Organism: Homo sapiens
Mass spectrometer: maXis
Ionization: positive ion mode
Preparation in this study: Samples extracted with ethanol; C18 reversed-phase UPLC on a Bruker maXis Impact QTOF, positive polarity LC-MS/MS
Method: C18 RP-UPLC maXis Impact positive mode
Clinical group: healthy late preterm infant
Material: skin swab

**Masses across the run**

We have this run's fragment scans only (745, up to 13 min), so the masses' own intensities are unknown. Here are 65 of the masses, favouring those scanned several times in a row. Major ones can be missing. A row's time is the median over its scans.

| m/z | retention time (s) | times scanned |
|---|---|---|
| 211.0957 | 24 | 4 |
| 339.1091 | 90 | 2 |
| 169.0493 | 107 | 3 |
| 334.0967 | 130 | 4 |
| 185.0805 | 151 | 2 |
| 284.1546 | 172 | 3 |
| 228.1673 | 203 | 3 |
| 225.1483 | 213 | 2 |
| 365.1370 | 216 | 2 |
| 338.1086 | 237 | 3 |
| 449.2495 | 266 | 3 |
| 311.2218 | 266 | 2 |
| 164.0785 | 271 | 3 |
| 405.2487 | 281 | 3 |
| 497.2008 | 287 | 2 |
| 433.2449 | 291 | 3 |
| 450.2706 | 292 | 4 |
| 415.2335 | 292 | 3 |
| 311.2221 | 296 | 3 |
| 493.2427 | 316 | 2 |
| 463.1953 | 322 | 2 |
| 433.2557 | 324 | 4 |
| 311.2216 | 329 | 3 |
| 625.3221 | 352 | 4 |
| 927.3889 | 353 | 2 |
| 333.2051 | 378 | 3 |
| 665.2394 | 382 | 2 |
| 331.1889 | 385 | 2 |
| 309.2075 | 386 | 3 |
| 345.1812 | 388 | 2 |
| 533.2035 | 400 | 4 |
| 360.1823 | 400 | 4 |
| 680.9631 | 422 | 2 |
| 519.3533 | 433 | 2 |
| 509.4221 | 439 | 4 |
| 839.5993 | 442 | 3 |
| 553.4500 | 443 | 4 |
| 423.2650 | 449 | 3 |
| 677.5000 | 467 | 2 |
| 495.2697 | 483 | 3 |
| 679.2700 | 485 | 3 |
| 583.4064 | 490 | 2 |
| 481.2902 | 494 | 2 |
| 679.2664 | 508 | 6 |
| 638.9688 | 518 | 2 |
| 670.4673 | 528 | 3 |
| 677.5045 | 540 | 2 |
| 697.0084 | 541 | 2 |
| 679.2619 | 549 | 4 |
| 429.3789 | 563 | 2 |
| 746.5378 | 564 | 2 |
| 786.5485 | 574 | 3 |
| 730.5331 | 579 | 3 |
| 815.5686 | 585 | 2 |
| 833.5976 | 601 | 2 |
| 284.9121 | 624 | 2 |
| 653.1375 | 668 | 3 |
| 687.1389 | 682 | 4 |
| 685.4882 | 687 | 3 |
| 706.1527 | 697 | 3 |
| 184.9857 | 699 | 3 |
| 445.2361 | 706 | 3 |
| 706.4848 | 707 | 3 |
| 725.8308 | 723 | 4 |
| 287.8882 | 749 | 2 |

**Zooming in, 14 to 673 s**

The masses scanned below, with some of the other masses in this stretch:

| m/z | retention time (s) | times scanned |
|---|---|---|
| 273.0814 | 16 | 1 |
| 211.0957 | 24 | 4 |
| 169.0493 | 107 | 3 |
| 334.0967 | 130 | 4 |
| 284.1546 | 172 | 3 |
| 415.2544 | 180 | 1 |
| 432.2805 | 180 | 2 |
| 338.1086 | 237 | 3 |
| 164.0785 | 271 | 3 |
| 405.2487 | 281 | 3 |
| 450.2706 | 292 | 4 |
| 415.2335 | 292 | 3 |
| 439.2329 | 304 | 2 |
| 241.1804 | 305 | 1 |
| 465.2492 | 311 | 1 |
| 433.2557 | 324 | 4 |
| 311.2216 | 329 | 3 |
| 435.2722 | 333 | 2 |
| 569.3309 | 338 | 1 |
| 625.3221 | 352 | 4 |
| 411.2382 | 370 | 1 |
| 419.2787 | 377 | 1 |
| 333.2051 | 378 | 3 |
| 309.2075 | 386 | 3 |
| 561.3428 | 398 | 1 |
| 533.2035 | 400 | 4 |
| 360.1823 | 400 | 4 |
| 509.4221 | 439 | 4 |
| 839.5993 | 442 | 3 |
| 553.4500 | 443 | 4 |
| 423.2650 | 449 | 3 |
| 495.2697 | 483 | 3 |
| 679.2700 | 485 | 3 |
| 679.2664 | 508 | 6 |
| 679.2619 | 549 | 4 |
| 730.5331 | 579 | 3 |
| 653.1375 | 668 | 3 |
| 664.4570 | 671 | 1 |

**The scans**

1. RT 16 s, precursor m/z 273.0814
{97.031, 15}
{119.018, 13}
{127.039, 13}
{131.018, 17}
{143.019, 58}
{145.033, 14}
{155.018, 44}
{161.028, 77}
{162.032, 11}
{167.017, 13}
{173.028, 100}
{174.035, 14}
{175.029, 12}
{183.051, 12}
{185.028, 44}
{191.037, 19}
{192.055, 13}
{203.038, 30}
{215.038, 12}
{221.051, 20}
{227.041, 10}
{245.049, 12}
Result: Mass differences fit C2H4 to 245.049, C2H6O to 227.041. Low-mass fragments fit 97.031 C5H5O2+.

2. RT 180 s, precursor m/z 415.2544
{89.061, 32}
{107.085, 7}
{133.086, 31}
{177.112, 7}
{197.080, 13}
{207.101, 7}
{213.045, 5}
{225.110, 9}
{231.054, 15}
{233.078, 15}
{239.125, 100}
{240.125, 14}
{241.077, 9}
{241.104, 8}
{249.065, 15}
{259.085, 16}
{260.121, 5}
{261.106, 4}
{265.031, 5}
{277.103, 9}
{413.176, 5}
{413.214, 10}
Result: Composition C18H39O10+; not identified further. Some main peaks are unassigned, so the spectrum may be mixed.

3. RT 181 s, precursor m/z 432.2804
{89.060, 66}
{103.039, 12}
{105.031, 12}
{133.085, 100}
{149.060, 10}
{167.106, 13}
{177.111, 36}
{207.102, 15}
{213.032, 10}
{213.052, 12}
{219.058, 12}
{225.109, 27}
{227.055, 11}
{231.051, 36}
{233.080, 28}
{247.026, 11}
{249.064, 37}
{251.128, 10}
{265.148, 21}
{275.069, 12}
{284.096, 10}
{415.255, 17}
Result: [M+NH4]+ of C18H38O10, probably Nonaethylene glycol, OCCOCCOCCOCCOCCOCCOCCOCCOCCO. Class: Organooxygen compounds.
Peak assignments:
  415.255 C18H39O10+ loss of NH3
  207.102 C12H15O3+
  177.111 C8H17O4+ from *CCOCCOCCOCCO
  167.106 C10H15O2+
  149.060 C9H9O2+
  133.085 C6H13O3+ from *CCOCCOCCO
  103.039 C4H7O3+
  89.060 C4H9O2+ from *CCOCCO
Possible structures for C18H38O10 [M+NH4]+ (probability):
  Nonaethylene glycol, OCCOCCOCCOCCOCCOCCOCCOCCOCCO: 0.84
  none of these: 0.16

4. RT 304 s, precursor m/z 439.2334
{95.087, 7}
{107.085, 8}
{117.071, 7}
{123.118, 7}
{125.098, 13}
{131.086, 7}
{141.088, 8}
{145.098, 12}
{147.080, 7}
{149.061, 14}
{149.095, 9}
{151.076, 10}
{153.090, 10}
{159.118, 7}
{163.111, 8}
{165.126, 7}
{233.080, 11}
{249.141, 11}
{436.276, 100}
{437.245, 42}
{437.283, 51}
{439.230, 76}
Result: Low-mass fragments fit 123.118 C9H15+, 95.087 C7H11+.

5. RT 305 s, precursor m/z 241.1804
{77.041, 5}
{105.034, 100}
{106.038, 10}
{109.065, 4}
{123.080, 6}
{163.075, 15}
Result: Formula candidates: C14H25O3+ 0.14.

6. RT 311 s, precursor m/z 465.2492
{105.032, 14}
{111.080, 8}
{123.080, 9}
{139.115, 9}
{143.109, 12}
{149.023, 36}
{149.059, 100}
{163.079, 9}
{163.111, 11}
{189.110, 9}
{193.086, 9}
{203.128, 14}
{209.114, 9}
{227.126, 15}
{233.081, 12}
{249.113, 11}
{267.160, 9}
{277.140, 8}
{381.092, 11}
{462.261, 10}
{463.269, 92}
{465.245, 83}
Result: Ion formula probably C23H38NaO8+.
Peak assignments:
  465.245 C23H38NaO8+ (precursor)
  277.140 C14H22NaO4+
  209.114 C10H18NaO3+
  203.128 C10H19O4+
  193.086 C11H13O3+
  189.110 C9H17O4+
  149.023 C8H5O3+
  143.109 C8H15O2+
  123.080 C8H11O+
Possible structures for C23H38O8 [M+Na]+ (probability):
  CCCCOCCOCCOCCOCCOCCOCCOC(=O)c1ccccc1: 0.48
  none of these: 0.52

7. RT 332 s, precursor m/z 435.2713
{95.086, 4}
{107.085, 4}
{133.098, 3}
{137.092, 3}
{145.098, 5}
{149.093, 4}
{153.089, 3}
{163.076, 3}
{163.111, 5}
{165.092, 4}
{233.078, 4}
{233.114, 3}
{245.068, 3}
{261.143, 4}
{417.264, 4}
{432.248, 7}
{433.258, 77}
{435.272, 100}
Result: Formula candidates: C20H39N2O8+ 0.41.

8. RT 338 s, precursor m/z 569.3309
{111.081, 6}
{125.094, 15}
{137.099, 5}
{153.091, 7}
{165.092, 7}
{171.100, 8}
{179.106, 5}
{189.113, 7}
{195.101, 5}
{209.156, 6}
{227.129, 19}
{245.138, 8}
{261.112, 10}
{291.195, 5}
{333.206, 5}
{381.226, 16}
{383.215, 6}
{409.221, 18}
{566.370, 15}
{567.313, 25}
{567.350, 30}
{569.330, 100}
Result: C28H50NaO10+; most likely C28H50O10 as [M+Na]+. No structure assigned.
Peak assignments:
  569.330 C28H50NaO10+ (precursor)
  409.221 C20H34NaO7+
  333.206 C18H30NaO4+
  227.129 C12H19O4+
  209.156 C13H21O2+
  189.113 C9H17O4+
  171.100 C7H16NaO3+
  165.092 C10H13O2+
  153.091 C9H13O2+
  125.094 C6H14NaO+
  111.081 C7H11O+

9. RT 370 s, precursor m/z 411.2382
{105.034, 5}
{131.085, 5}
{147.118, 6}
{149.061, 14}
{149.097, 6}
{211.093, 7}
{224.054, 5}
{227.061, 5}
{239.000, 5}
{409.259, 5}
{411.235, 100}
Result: Ion formula probably C20H36NaO7+.
Peak assignments:
  411.235 C20H36NaO7+ (precursor)
  211.093 C9H16NaO4+
  149.097 C10H13O+
  149.061 C9H9O2+
  147.118 C11H15+
  105.034 C7H5O+

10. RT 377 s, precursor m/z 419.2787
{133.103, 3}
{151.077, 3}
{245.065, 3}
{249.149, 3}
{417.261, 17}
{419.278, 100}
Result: Ion formula probably C23H40NaO5+. Another ion of the same compound would help confirm this.

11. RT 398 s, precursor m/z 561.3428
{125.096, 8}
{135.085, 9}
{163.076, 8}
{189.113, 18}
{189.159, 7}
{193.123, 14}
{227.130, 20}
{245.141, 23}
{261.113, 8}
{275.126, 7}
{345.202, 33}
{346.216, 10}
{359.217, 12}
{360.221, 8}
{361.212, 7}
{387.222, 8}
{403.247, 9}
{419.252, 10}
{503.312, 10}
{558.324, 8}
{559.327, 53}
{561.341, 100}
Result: No confident match or formula.

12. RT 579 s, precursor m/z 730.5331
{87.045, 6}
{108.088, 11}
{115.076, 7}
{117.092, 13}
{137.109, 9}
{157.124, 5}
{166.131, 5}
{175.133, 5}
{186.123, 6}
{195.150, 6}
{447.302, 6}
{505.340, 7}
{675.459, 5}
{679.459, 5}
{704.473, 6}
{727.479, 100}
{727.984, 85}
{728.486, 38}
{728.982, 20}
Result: Low-mass fragments fit 137.109 C8H13N2+, 87.045 C4H7O2+.

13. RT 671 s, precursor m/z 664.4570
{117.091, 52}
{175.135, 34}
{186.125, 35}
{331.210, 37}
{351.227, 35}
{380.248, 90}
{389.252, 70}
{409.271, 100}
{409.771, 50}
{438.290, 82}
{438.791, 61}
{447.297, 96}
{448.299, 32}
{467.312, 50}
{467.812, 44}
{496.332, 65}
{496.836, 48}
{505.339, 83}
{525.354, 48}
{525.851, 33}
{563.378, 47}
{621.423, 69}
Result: Ion formula probably C42H64O4P+. What was isolated is the M+1 isotope of that ion.

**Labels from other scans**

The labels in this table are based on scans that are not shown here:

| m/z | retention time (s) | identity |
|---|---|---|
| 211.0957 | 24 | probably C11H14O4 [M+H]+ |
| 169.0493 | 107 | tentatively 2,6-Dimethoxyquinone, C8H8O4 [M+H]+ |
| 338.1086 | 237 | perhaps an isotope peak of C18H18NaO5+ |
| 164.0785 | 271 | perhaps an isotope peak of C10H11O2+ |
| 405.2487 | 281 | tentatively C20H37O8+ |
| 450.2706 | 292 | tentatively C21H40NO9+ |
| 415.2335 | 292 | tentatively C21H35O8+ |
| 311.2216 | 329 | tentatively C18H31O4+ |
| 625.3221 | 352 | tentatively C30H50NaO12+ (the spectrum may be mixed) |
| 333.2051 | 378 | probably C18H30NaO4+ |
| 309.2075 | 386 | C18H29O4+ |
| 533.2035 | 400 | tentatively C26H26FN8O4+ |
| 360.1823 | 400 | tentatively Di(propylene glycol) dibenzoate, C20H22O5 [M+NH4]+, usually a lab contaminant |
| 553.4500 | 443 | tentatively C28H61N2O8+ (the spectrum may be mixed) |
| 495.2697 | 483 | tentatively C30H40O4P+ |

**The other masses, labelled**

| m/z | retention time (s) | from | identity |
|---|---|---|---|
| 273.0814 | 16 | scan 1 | no label |
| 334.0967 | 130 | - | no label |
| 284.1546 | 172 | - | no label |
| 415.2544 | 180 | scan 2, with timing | probably [M+H]+ of the molecule that gives 432.2805 (likely Nonaethylene glycol), usually a lab contaminant |
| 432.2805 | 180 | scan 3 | likely Nonaethylene glycol, C18H38O10 [M+NH4]+, usually a lab contaminant |
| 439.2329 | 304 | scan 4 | no label |
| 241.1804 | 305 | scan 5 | no label |
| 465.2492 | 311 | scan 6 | tentatively C23H38NaO8+ |
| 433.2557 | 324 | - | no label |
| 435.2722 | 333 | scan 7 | no label |
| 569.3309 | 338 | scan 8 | probably C28H50O10 [M+Na]+ |
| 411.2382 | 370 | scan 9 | tentatively C20H36NaO7+ |
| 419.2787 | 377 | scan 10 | tentatively C23H40NaO5+ |
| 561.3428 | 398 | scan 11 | no label |
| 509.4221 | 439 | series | likely a PEG-type polymer or detergent, one of a series with steps of C2H4O |
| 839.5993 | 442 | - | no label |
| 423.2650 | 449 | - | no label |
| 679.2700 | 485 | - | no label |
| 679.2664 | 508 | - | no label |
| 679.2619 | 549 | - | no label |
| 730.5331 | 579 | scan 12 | no label |
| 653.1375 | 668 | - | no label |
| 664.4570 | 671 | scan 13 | perhaps an isotope peak of C42H64O4P+ |

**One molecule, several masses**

- At 180 s, 2 masses probably come from one molecule, likely Nonaethylene glycol (C18H38O10), usually a lab contaminant: 432.2805 [M+NH4]+ and 415.2544 [M+H]+.